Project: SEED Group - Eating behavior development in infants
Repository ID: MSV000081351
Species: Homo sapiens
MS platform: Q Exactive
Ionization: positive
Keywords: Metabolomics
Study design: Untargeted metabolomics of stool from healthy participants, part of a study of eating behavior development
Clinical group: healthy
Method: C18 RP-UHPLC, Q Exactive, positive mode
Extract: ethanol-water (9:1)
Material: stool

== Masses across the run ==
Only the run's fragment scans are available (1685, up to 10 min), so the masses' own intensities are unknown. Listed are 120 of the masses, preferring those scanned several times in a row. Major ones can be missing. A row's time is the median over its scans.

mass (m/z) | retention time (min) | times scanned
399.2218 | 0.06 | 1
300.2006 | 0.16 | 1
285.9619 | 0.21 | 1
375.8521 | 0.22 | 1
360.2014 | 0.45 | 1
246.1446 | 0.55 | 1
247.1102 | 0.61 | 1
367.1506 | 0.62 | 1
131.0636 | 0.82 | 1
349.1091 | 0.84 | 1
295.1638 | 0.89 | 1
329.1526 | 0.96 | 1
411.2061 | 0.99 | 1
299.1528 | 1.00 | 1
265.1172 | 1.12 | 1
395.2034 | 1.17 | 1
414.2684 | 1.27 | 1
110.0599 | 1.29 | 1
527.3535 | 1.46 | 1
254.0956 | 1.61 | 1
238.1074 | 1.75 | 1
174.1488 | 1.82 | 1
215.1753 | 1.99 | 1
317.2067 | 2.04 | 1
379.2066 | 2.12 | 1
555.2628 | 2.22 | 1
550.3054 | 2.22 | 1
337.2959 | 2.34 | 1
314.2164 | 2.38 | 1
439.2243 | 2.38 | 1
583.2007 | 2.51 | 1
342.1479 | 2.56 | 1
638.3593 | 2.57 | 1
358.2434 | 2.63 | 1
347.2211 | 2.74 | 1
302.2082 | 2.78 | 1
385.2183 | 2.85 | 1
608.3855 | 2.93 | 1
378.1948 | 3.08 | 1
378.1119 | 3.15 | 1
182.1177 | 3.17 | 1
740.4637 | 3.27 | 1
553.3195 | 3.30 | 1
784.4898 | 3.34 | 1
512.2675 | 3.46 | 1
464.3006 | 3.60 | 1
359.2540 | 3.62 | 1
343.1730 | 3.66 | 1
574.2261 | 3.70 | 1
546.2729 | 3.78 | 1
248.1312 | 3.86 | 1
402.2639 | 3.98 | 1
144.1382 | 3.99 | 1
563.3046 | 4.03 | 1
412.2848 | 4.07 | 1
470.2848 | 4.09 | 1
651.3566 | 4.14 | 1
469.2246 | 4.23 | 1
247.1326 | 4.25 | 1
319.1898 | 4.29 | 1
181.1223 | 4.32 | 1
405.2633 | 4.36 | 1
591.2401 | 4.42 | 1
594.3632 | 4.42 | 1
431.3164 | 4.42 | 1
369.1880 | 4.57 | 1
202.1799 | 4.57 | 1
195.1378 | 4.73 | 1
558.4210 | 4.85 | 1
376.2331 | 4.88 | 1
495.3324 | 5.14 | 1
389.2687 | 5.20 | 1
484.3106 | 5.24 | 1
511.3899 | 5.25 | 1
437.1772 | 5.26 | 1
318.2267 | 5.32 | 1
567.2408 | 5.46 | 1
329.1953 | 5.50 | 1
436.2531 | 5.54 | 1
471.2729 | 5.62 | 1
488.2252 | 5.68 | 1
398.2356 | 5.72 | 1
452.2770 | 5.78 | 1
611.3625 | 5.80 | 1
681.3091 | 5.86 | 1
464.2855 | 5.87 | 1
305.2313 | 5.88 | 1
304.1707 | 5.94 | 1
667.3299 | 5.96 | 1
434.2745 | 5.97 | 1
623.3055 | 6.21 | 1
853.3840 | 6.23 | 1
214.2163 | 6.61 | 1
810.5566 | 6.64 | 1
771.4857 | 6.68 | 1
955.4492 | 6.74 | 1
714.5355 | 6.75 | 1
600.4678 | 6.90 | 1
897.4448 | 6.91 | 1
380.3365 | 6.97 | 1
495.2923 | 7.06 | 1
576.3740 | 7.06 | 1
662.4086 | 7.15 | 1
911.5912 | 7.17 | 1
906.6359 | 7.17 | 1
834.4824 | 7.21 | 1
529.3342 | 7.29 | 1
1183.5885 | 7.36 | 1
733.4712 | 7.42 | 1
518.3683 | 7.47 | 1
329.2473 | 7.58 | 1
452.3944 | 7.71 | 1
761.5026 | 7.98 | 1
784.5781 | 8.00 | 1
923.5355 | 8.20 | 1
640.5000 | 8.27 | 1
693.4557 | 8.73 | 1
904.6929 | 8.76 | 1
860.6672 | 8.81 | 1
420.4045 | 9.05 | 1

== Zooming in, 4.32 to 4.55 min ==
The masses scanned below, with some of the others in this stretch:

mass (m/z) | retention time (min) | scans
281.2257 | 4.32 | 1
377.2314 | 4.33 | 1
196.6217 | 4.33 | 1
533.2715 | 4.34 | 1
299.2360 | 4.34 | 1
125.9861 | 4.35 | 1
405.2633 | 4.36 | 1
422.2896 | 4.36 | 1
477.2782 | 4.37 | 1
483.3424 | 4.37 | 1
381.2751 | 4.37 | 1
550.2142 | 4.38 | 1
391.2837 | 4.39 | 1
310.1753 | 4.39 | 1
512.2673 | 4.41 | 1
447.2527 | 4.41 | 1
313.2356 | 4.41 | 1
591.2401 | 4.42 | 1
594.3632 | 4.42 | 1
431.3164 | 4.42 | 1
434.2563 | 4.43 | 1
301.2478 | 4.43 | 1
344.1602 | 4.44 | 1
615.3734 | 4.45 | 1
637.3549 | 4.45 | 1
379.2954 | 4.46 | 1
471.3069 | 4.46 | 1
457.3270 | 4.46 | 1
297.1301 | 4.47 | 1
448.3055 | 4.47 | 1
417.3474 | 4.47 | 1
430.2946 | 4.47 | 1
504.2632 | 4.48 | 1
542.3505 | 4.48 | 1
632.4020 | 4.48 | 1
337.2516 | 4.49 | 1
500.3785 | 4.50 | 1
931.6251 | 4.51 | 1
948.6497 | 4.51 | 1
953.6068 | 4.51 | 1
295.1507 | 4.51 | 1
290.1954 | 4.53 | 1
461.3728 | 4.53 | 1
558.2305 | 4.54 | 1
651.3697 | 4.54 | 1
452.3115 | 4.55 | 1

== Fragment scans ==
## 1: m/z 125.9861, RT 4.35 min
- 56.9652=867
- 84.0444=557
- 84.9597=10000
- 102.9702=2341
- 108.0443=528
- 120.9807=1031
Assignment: Probably not a sample metabolite as such: calcium adduct ion, CaC3H4NO2+. Confidence 0.65.

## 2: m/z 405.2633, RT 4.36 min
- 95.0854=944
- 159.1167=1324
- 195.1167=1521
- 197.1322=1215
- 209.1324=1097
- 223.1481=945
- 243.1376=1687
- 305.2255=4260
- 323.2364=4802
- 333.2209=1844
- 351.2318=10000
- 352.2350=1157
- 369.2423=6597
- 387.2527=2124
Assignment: 3a-7,12-diketo-cholanic-acid, C24H36O5, [M+H]+, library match (level 2). SMILES CC12CCC(O)CC1CC(=O)C1C2CC(=O)C2(C)C(C(C)CCC(=O)O)CCC12. Class: Steroids and steroid derivatives.
Peak assignments:
387.2527 C24H35O4+ (H2O lost)
369.2423 C24H33O3+ (2 H2O lost)
351.2318 C24H31O2+ (3 H2O lost)
333.2209 C24H29O+
323.2364 C23H31O+
305.2255 C23H29+
243.1376 C16H19O2+ (C8H18O3 lost)
209.1324 C16H17+
197.1322 C15H17+
195.1167 C15H15+
159.1167 C12H15+
95.0854 C7H11+

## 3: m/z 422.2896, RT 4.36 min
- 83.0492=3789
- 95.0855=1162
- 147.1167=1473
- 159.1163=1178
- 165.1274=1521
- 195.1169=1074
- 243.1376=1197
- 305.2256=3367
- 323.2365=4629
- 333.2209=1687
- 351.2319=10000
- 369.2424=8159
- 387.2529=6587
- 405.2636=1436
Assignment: Appears at about the same time as scan 2, and together they fit one molecule, C24H36O5, as [M+H]+ there and [M+NH4]+ here. So this ion is probably C24H40NO5+.
Peak assignments:
405.2636 C24H37O5+ (NH3 lost)
387.2529 C24H35O4+ (H2O + NH3 lost)
369.2424 C24H33O3+ (2 H2O + NH3 lost)
351.2319 C24H31O2+
333.2209 C24H29O+
323.2365 C23H31O+
305.2256 C23H29+
195.1169 C15H15+
165.1274 C11H17O+
159.1163 C12H15+
147.1167 C11H15+
95.0855 C7H11+
83.0492 C5H7O+

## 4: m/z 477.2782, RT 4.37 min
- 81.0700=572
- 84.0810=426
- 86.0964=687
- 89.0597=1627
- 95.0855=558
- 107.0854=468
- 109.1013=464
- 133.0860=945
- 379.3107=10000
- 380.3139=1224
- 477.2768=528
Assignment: Formula candidates: C26H41N2O4S+ 0.61. If C26H41N2O4S+: fragment formulas: 379.3107 C26H39N2+, 109.1013 C8H13+, 107.0854 C8H11+, 95.0855 C7H11+, 86.0964 C5H12N+, 84.0810 C5H10N+, 81.0700 C6H9+. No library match.

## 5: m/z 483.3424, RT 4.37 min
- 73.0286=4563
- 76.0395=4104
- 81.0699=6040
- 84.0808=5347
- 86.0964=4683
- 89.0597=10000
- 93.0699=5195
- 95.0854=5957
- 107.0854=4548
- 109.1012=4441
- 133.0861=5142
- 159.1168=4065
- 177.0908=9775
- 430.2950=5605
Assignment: Tentative composition C26H47N2O6+. Confidence 0.79.
Peak assignments:
430.2950 C26H40NO4+ (2 H2O + NH3 lost)
177.0908 C11H13O2+
159.1168 C12H15+
109.1012 C8H13+
107.0854 C8H11+
95.0854 C7H11+
93.0699 C7H9+
86.0964 C5H12N+
84.0808 C5H10N+
81.0699 C6H9+
76.0395 C2H6NO2+
73.0286 C3H5O2+

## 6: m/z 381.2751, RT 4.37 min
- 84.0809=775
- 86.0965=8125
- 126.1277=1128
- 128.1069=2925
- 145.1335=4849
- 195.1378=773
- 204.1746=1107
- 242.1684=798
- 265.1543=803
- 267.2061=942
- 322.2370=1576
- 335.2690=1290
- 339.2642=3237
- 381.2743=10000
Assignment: Formula C21H36N2O4 ([M+H]+), rings plus double bonds: 5. No structure assigned.
Peak assignments:
381.2743 C21H37N2O4+ (precursor)
339.2642 C19H35N2O3+ (C2H2O lost)
335.2690 C20H35N2O2+ (CH2O2 lost)
322.2370 C19H32NO3+ (C2H5NO lost)
267.2061 C15H27N2O2+ (C6H10O2 lost)
265.1543 C14H21N2O3+ (C7H16O lost)
204.1746 C14H22N+ (C7H15NO4 lost)
195.1378 C12H19O2+ (C9H18N2O2 lost)
145.1335 C7H17N2O+
128.1069 C7H14NO+
126.1277 C8H16N+
86.0965 C5H12N+
84.0809 C5H10N+

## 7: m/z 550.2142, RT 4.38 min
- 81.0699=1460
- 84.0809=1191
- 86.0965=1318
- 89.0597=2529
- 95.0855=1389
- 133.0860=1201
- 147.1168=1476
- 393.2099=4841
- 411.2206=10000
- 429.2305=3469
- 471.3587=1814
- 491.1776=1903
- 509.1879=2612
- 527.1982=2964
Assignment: Fragments with one fitting formula: 147.1168 C11H15+, 95.0855 C7H11+, 89.0597 C4H9O2+, 86.0965 C5H12N+, 84.0809 C5H10N+, 81.0699 C6H9+. Often a marker: 89.0597 (polyethylene glycol unit); isomers are possible. No formula scored well. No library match.

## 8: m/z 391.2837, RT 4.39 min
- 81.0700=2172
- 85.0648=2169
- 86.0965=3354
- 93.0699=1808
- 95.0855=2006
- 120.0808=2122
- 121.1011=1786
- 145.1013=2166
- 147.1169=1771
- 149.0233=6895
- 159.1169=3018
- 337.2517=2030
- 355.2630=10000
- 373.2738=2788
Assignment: Mass differences fit H2O to 373.2738, 2 H2O to 355.2630, 3 H2O to 337.2517. Fragments with one fitting formula: 159.1169 C12H15+, 147.1169 C11H15+, 145.1013 C11H13+, 121.1011 C9H13+, 120.0808 C8H10N+, 95.0855 C7H11+, 93.0699 C7H9+, 86.0965 C5H12N+, 85.0648 C5H9O+, 81.0700 C6H9+. Often a marker: 120.0808 (phenylalanine immonium), 86.0965 (leucine or isoleucine immonium); isomers are possible. No formula scored well. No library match.

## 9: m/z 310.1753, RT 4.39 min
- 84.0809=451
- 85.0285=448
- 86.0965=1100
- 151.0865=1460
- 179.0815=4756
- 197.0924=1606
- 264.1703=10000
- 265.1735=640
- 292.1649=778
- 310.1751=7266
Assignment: Likely formula C15H23N3O4 ([M+H]+, ion C15H24N3O4+). Confidence 0.74. Likely class: Carboxylic acids and derivatives.
Peak assignments:
310.1751 C15H24N3O4+ (precursor)
292.1649 C15H22N3O3+ (H2O lost)
264.1703 C14H22N3O2+ (CH2O2 lost)
197.0924 C9H13N2O3+ (C6H11NO lost)
179.0815 C9H11N2O2+ (C6H13NO2 lost)
151.0865 C8H11N2O+ (C7H13NO3 lost)
86.0965 C5H12N+
85.0285 C4H5O2+
84.0809 C5H10N+

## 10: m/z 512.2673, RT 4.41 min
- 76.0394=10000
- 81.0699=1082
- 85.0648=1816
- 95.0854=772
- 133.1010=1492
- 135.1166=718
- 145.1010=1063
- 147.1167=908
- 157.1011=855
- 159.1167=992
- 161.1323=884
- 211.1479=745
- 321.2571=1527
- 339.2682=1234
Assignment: Likely formula C26H41NO7S ([M+H]+, ion C26H42NO7S+). Confidence 0.72. Likely class: Steroids and steroid derivatives.
Structure candidates, most likely first:
0.27 CC(CCC(=O)NCC(=O)O)C1CCC2C3CC=C4CC(OS(=O)(=O)O)CCC4(C)C3CCC12C as [M+H]+
0.05 CC(CCC(=O)NCC(=O)O)C1CCC2C3C(O)CC4CC(OS(=O)(=O)O)CCC4(C)C3CCC12C as [M+H-H2O]+
0.68 none of these
Peak assignments:
339.2682 C24H35O+ (C2H7NO6S lost)
321.2571 C24H33+
211.1479 C16H19+
161.1323 C12H17+
159.1167 C12H15+
157.1011 C12H13+
147.1167 C11H15+
145.1010 C11H13+
135.1166 C10H15+
95.0854 C7H11+
85.0648 C5H9O+
81.0699 C6H9+
76.0394 C2H6NO2+

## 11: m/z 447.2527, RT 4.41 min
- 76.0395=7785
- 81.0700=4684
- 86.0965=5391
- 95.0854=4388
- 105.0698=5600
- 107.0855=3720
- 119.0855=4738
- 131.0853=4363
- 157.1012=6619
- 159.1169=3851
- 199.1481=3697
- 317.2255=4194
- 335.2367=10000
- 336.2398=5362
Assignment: Fragments with one fitting formula: 159.1169 C12H15+, 157.1012 C12H13+, 131.0853 C10H11+, 119.0855 C9H11+, 107.0855 C8H11+, 105.0698 C8H9+, 95.0854 C7H11+, 86.0965 C5H12N+, 81.0700 C6H9+, 76.0395 C2H6NO2+. Often a marker: 86.0965 (leucine or isoleucine immonium); isomers are possible. Formula candidates: C21H39N2O6S+ 0.17. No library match.

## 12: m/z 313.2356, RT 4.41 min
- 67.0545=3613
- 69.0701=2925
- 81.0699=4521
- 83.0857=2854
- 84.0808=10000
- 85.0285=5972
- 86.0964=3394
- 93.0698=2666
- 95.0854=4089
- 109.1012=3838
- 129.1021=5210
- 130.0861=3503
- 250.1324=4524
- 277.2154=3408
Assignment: Mass differences fit 2 H2O to 277.2154. Fragments with one fitting formula: 109.1012 C8H13+, 95.0854 C7H11+, 93.0698 C7H9+, 86.0964 C5H12N+, 85.0285 C4H5O2+, 84.0808 C5H10N+, 83.0857 C6H11+, 81.0699 C6H9+, 69.0701 C5H9+, 67.0545 C5H7+. Often a marker: 86.0964 (leucine or isoleucine immonium), 84.0808 (lysine or pipecolate immonium); isomers are possible. No formula scored well. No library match.

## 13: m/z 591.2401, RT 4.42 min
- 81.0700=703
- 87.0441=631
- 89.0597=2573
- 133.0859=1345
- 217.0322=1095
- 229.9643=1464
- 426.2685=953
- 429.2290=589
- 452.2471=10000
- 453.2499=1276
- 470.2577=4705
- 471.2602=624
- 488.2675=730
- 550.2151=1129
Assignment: Fragments with one fitting formula: 89.0597 C4H9O2+, 87.0441 C4H7O2+, 81.0700 C6H9+. Often a marker: 89.0597 (polyethylene glycol unit); isomers are possible. No formula scored well. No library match.

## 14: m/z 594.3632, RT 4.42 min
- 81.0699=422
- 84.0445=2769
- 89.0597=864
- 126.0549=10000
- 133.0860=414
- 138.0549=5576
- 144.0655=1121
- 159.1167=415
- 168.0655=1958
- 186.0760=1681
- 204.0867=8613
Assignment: Tentatively CC(=O)NC1C(OC2C=C3CC(O)CCC3(C)C3CCC4(C)C(C(C)CCC(=O)O)CCC4C23)OC(CO)C(O)C1O or a related isomer (C32H51NO9, [M+H]+). Confidence 0.51. Likely class: Steroids and steroid derivatives.
Structure candidates, most likely first:
0.34 CC(=O)NC1C(OC2C=C3CC(O)CCC3(C)C3CCC4(C)C(C(C)CCC(=O)O)CCC4C23)OC(CO)C(O)C1O as [M+H]+
0.08 CC(=O)NC1C(OC2CCC3(C)C(C2)C(O)C(O)C2C4CCC(C(C)CCC(=O)O)C4(C)CCC23)OC(CO)C(O)C1O as [M+H-H2O]+
0.58 none of these
Peak assignments:
204.0867 C8H14NO5+
186.0760 C8H12NO4+
168.0655 C8H10NO3+
159.1167 C12H15+
144.0655 C6H10NO3+
138.0549 C7H8NO2+
126.0549 C6H8NO2+
84.0445 C4H6NO+
81.0699 C6H9+

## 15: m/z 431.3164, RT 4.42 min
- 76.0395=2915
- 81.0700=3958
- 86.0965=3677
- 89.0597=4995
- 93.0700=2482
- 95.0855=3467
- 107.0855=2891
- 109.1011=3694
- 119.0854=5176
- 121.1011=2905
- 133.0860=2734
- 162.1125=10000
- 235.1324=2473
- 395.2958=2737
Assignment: Mass differences fit 2 H2O to 395.2958. Fragments with one fitting formula: 162.1125 C7H16NO3+, 121.1011 C9H13+, 119.0854 C9H11+, 109.1011 C8H13+, 107.0855 C8H11+, 95.0855 C7H11+, 93.0700 C7H9+, 89.0597 C4H9O2+, 86.0965 C5H12N+, 81.0700 C6H9+, 76.0395 C2H6NO2+. Often a marker: 89.0597 (polyethylene glycol unit), 86.0965 (leucine or isoleucine immonium); isomers are possible. No formula scored well. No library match.

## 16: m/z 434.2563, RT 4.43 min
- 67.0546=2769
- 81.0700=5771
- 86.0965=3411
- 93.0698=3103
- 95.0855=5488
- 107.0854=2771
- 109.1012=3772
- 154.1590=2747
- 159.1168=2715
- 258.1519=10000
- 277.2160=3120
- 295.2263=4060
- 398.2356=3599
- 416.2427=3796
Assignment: Likely formula C21H39NO6S ([M+H]+, ion C21H40NO6S+). A better scan would help confirm this. Confidence 0.84.
Peak assignments:
398.2356 C21H36NO4S+ (2 H2O lost)
295.2263 C18H31O3+ (C3H9NO3S lost)
277.2160 C18H29O2+
258.1519 C13H24NO2S+ (C8H16O4 lost)
159.1168 C12H15+
154.1590 C10H20N+
109.1012 C8H13+
107.0854 C8H11+
95.0855 C7H11+
93.0698 C7H9+
86.0965 C5H12N+
81.0700 C6H9+
67.0546 C5H7+

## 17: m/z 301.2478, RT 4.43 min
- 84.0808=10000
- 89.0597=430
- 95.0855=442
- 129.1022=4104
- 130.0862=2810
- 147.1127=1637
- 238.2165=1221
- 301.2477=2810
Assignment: Putatively Lys-C10:0 (C16H32N2O3, [M+H]+): CCCCCCCCCC(=O)NC(CCCCN)C(=O)O The isomer C10:0 N-Acyl Lysine (CCCCCCCCCC(=O)NCCCCC(N)C(=O)O) fits about as well.
Peak assignments:
301.2477 C16H33N2O3+ (precursor)
238.2165 C15H28NO+ (CH5NO2 lost)
147.1127 C6H15N2O2+ (C10H18O lost)
130.0862 C6H12NO2+ (C10H21NO lost)
129.1022 C6H13N2O+ (C10H20O2 lost)
95.0855 C7H11+
84.0808 C5H10N+

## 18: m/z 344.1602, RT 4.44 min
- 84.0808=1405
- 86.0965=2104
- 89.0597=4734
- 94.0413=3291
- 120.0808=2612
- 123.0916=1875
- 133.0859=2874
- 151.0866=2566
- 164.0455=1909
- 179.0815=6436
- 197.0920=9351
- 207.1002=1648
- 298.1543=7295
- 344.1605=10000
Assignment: Likely formula C18H21N3O4 ([M+H]+, ion C18H22N3O4+). Confidence 0.89. Likely class: Carboxylic acids and derivatives.
Peak assignments:
344.1605 C18H22N3O4+ (precursor)
298.1543 C17H20N3O2+ (CH2O2 lost)
207.1002 C10H13N3O2+•
197.0920 C9H13N2O3+ (C9H9NO lost)
179.0815 C9H11N2O2+ (C9H11NO2 lost)
164.0455 C7H6N3O2+ (C11H16O2 lost)
151.0866 C8H11N2O+ (C10H11NO3 lost)
123.0916 C7H11N2+
120.0808 C8H10N+
94.0413 C6H6O+•
86.0965 C5H12N+
84.0808 C5H10N+

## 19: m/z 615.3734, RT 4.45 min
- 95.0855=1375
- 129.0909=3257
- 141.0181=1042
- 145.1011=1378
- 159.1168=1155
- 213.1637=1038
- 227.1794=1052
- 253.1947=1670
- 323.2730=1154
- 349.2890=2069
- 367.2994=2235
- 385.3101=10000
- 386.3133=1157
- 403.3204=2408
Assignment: Likely formula C32H54O11 ([M+H]+, ion C32H55O11+). Confidence 0.93. Likely class: Steroids and steroid derivatives.
Peak assignments:
403.3204 C26H43O3+
385.3101 C26H41O2+
323.2730 C24H35+
253.1947 C19H25+
227.1794 C17H23+
213.1637 C16H21+
159.1168 C12H15+
145.1011 C11H13+
141.0181 C6H5O4+
129.0909 C7H13O2+
95.0855 C7H11+

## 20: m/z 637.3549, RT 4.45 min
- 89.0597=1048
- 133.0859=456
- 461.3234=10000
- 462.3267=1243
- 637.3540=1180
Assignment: Appears at about the same time as scan 19, and the two masses fit one molecule, C32H54O11, as [M+H]+ there and [M+Na]+ here. That would make the ion C32H54NaO11+.
Peak assignments:
637.3540 C32H54NaO11+ (precursor)
461.3234 C26H46NaO5+ (C6H8O6 lost)
89.0597 C4H9O2+

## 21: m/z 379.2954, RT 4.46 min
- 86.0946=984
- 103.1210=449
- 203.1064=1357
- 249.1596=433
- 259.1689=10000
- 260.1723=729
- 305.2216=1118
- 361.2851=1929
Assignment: Tentative composition C22H39N2O3+. Another ion of the same compound would help confirm this. Some main peaks are unassigned, so the spectrum may be mixed.

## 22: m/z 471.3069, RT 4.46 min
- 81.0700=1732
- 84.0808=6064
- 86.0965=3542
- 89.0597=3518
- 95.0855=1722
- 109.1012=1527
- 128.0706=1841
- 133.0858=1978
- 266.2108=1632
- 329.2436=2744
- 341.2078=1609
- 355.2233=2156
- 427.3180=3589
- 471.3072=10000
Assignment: Mass differences fit CO2 to 427.3180. Fragments with one fitting formula: 128.0706 C6H10NO2+, 109.1012 C8H13+, 95.0855 C7H11+, 89.0597 C4H9O2+, 86.0965 C5H12N+, 84.0808 C5H10N+, 81.0700 C6H9+. Often a marker: 89.0597 (polyethylene glycol unit), 86.0965 (leucine or isoleucine immonium), 84.0808 (lysine or pipecolate immonium); isomers are possible. Formula candidates: C24H43N2O7+ 0.24. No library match.

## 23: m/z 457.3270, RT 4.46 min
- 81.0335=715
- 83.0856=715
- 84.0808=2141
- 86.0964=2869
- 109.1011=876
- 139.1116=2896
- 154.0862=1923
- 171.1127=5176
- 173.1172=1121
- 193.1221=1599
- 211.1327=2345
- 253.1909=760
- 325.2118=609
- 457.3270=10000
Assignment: Formula candidates: C24H45N2O6+ 0.71. If C24H45N2O6+: fragments: 325.2118 C17H29N2O4+, 253.1909 C14H25N2O2+, 211.1327 C12H19O3+, 193.1221 C12H17O2+, 171.1127 C8H15N2O2+, 154.0862 C8H12NO2+, 139.1116 C9H15O+, 109.1011 C8H13+, 86.0964 C5H12N+, 84.0808 C5H10N+, 83.0856 C6H11+, 81.0335 C5H5O+. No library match.

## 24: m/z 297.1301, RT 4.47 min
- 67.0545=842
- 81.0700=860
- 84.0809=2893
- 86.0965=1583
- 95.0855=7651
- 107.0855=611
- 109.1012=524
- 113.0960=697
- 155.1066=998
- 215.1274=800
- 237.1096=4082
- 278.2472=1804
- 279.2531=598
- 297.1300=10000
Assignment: Mass differences fit C2H4O2 to 237.1096. Fragments with one fitting formula: 155.1066 C9H15O2+, 113.0960 C7H13O+, 109.1012 C8H13+, 107.0855 C8H11+, 95.0855 C7H11+, 86.0965 C5H12N+, 84.0809 C5H10N+, 81.0700 C6H9+, 67.0545 C5H7+. Often a marker: 86.0965 (leucine or isoleucine immonium), 84.0809 (lysine or pipecolate immonium); isomers are possible. No formula scored well. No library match.

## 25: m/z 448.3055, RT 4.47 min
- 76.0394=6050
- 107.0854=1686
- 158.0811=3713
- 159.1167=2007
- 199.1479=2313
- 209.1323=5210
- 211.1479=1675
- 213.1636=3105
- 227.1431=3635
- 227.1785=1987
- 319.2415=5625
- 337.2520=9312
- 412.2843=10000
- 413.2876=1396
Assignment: The ion is C26H42NO5+. Confidence 1.00. Likely class: Steroids and steroid derivatives.
Peak assignments:
412.2843 C26H38NO3+ (2 H2O lost)
337.2520 C24H33O+
319.2415 C24H31+
227.1785 C17H23+
227.1431 C16H19O+
213.1636 C16H21+
211.1479 C16H19+
209.1323 C16H17+
199.1479 C15H19+
159.1167 C12H15+
158.0811 C7H12NO3+
107.0854 C8H11+
76.0394 C2H6NO2+

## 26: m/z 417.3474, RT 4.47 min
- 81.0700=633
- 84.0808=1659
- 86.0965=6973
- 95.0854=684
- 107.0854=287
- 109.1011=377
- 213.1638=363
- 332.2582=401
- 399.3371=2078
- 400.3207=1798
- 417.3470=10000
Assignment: Tentative composition C26H45N2O2+. Confidence 0.51.
Peak assignments:
417.3470 C26H45N2O2+ (precursor)
400.3207 C26H42NO2+ (NH3 lost)
399.3371 C26H43N2O+ (H2O lost)
332.2582 C21H34NO2+ (C5H11N lost)
213.1638 C16H21+
109.1011 C8H13+
107.0854 C8H11+
95.0854 C7H11+
86.0965 C5H12N+
84.0808 C5H10N+
81.0700 C6H9+

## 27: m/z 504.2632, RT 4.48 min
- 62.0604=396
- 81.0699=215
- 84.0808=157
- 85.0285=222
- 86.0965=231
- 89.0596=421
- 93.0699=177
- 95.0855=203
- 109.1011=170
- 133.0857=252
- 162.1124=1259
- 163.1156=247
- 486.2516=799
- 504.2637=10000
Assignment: Mass differences fit H2O to 486.2516. Formula candidates: C24H42NO8S+ 0.65. If right, neutral C24H41NO8S, [M+H]+. If C24H42NO8S+: fragments: 486.2516 C24H40NO7S+, 162.1124 C7H16NO3+, 109.1011 C8H13+, 95.0855 C7H11+, 93.0699 C7H9+, 89.0596 C4H9O2+, 86.0965 C5H12N+, 85.0285 C4H5O2+, 84.0808 C5H10N+, 81.0699 C6H9+, 62.0604 C2H8NO+. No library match.

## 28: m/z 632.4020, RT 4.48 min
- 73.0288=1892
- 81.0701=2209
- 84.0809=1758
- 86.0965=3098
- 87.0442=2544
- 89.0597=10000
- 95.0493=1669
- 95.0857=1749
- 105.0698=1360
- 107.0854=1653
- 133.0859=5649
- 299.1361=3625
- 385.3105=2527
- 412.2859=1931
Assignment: Fragments with one fitting formula: 107.0854 C8H11+, 105.0698 C8H9+, 95.0857 C7H11+, 95.0493 C6H7O+, 89.0597 C4H9O2+, 87.0442 C4H7O2+, 86.0965 C5H12N+, 84.0809 C5H10N+, 81.0701 C6H9+, 73.0288 C3H5O2+. Often a marker: 89.0597 (polyethylene glycol unit), 86.0965 (leucine or isoleucine immonium), 84.0809 (lysine or pipecolate immonium); isomers are possible. No formula scored well. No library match.

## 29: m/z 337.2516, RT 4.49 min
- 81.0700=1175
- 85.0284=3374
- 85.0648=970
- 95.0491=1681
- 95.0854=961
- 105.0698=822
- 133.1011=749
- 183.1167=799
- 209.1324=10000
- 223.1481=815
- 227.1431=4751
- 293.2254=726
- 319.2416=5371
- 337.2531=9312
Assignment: Tentative composition C24H33O+. Confidence 0.80.
Peak assignments:
337.2531 C24H33O+ (precursor)
319.2416 C24H31+ (H2O lost)
293.2254 C22H29+ (C2H4O lost)
227.1431 C16H19O+ (C8H14 lost)
223.1481 C17H19+ (C7H14O lost)
209.1324 C16H17+ (C8H16O lost)
183.1167 C14H15+ (C10H18O lost)
105.0698 C8H9+
95.0854 C7H11+
95.0491 C6H7O+
85.0648 C5H9O+
81.0700 C6H9+

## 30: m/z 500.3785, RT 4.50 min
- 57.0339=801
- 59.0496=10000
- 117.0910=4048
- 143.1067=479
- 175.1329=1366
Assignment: Likely PPG (8), CC(O)COC(C)COC(C)COC(C)COC(C)COC(C)COC(C)COC(C)CO (C24H50O9, [M+NH4]+). Confidence 0.72. Likely class: Organooxygen compounds.
Structure candidates for C24H50O9 [M+NH4]+, most likely first:
0.72 PPG (8), CC(O)COC(C)COC(C)COC(C)COC(C)COC(C)COC(C)COC(C)CO
0.06 CC(O)COC(C)COC(C)COC(C)COCC(C)OCC(C)OCC(C)OCC(C)O
0.22 none of these
Peak assignments:
175.1329 C9H19O3+
143.1067 C8H15O2+
117.0910 C6H13O2+
59.0496 C3H7O+
57.0339 C3H5O+

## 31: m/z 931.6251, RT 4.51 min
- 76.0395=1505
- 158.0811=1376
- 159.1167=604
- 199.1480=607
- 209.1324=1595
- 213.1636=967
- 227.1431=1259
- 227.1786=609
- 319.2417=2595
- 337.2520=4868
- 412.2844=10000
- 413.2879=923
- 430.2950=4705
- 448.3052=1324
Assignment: The ion is C52H87N2O12+. Confidence 1.00. Likely class: Steroids and steroid derivatives.
Peak assignments:
448.3052 C26H42NO5+
430.2950 C26H40NO4+
412.2844 C26H38NO3+
337.2520 C24H33O+
319.2417 C24H31+
227.1786 C17H23+
227.1431 C16H19O+
213.1636 C16H21+
209.1324 C16H17+
199.1480 C15H19+
159.1167 C12H15+
158.0811 C7H12NO3+
76.0395 C2H6NO2+

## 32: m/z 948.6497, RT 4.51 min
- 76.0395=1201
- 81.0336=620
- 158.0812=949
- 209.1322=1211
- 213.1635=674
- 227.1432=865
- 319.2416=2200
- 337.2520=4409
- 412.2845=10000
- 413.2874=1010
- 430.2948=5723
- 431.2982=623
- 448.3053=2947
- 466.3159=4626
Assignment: Likely glycocholic acid, CC(CCC(=O)NCC(=O)O)C1CCC2C3C(O)CC4CC(O)CCC4(C)C3CC(O)C12C or a close isomer (C26H43NO6, [2M+NH4]+). Confidence 0.84. Likely class: Steroids and steroid derivatives. Another ion of the same compound would help confirm this.
Peak assignments:
466.3159 C26H44NO6+
448.3053 C26H42NO5+
430.2948 C26H40NO4+
412.2845 C26H38NO3+
337.2520 C24H33O+
319.2416 C24H31+
227.1432 C16H19O+
213.1635 C16H21+
209.1322 C16H17+
158.0812 C7H12NO3+
81.0336 C5H5O+
76.0395 C2H6NO2+

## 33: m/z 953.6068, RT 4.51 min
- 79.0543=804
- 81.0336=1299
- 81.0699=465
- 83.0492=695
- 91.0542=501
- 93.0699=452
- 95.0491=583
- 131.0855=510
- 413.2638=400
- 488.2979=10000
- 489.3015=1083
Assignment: Appears at about the same time as scan 32, and the two masses fit one molecule, C26H43NO6, as [2M+NH4]+ there and [2M+Na]+ here. The ion is then C52H86N2NaO12+.
Peak assignments:
488.2979 C26H43NNaO6+
131.0855 C10H11+
95.0491 C6H7O+
93.0699 C7H9+
91.0542 C7H7+
83.0492 C5H7O+
81.0699 C6H9+
81.0336 C5H5O+
79.0543 C6H7+

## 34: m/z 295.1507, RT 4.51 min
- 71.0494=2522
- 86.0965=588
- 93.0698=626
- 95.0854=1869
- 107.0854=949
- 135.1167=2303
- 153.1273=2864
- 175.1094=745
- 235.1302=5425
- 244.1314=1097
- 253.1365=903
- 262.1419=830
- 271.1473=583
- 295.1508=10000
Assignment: Mass differences fit C2H4O2 to 235.1302. Fragments with one fitting formula: 153.1273 C10H17O+, 135.1167 C10H15+, 107.0854 C8H11+, 95.0854 C7H11+, 93.0698 C7H9+, 86.0965 C5H12N+, 71.0494 C4H7O+. No formula scored well. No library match.

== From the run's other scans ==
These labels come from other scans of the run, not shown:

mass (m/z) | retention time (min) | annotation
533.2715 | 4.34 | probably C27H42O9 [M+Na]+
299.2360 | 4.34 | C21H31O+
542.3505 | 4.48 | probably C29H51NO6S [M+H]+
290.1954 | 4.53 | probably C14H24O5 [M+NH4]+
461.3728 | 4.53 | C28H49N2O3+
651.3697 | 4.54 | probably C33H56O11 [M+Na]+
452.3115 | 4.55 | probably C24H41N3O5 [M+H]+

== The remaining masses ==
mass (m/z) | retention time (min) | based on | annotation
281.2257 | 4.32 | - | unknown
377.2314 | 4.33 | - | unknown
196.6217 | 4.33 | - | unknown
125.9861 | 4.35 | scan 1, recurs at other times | probably a calcium adduct ion (perhaps background, or a peak's tail)
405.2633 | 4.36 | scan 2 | putatively 3a-7,12-diketo-cholanic-acid, C24H36O5 [M+H]+
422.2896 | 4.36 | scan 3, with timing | probably [M+NH4]+ of the molecule that gives 405.2633 (putatively 3a-7,12-diketo-cholanic-acid)
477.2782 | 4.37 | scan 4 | unknown
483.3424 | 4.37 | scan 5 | tentatively C26H47N2O6+
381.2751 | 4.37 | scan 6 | probably C21H36N2O4 [M+H]+
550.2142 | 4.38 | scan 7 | unknown
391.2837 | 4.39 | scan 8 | unknown
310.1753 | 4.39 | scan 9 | probably C15H23N3O4 [M+H]+
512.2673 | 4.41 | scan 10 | probably C26H41NO7S [M+H]+
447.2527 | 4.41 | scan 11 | unknown
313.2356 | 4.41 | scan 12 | unknown
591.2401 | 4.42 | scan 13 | unknown
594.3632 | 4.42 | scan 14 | tentatively CC(=O)NC1C(OC2C=C3CC(O)CCC3(C)C3CCC4(C)C(C(C)CCC(=O)O)CCC4C23)OC(CO)C(O)C1O or an isomer, C32H51NO9 [M+H]+
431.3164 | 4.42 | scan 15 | unknown
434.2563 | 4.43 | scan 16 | probably C21H39NO6S [M+H]+
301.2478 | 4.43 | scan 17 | putatively Lys-C10:0 or an isomer, C16H32N2O3 [M+H]+
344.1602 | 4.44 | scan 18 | probably C18H21N3O4 [M+H]+
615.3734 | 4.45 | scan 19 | probably C32H54O11 [M+H]+
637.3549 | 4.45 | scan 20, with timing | probably [M+Na]+ of the molecule that gives 615.3734 (C32H54O11)
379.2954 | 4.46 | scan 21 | tentatively C22H39N2O3+ (the spectrum may be mixed)
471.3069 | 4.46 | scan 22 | unknown
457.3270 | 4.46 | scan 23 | unknown
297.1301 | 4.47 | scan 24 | unknown
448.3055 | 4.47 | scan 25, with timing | probably [M+H-H2O]+ of the molecule that gives 948.6497 (likely glycocholic acid or an isomer)
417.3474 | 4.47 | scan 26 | tentatively C26H45N2O2+
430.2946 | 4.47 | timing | probably [M+H-2H2O]+ of the molecule that gives 948.6497 (likely glycocholic acid or an isomer)
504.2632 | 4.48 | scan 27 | unknown
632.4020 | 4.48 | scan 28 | unknown
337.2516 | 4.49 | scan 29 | tentatively C24H33O+
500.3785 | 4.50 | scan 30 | likely PPG (8), C24H50O9 [M+NH4]+, usually a lab contaminant
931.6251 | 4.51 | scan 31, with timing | probably [2M+H]+ of the molecule that gives 948.6497 (likely glycocholic acid or an isomer)
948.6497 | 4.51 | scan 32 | likely glycocholic acid or an isomer, C26H43NO6 [2M+NH4]+
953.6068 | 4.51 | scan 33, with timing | probably [2M+Na]+ of the molecule that gives 948.6497 (likely glycocholic acid or an isomer)
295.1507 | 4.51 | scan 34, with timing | probably [M+Na]+ of the molecule that gives 290.1954 (C14H24O5)
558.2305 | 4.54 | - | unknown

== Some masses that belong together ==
- At 4.36 min, 2 masses probably come from one molecule, putatively 3a-7,12-diketo-cholanic-acid (C24H36O5): 405.2633 [M+H]+ and 422.2896 [M+NH4]+.
- At 4.45 min, 2 masses probably come from one molecule, C32H54O11: 615.3734 [M+H]+ and 637.3549 [M+Na]+.
- At 4.51 min, 5 masses probably come from one molecule, likely glycocholic acid or an isomer (C26H43NO6): 948.6497 [2M+NH4]+, 448.3055 [M+H-H2O]+, 430.2946 [M+H-2H2O]+, 931.6251 [2M+H]+ and 953.6068 [2M+Na]+.
- At 4.53 min, 2 masses probably come from one molecule, C14H24O5: 290.1954 [M+NH4]+ and 295.1507 [M+Na]+.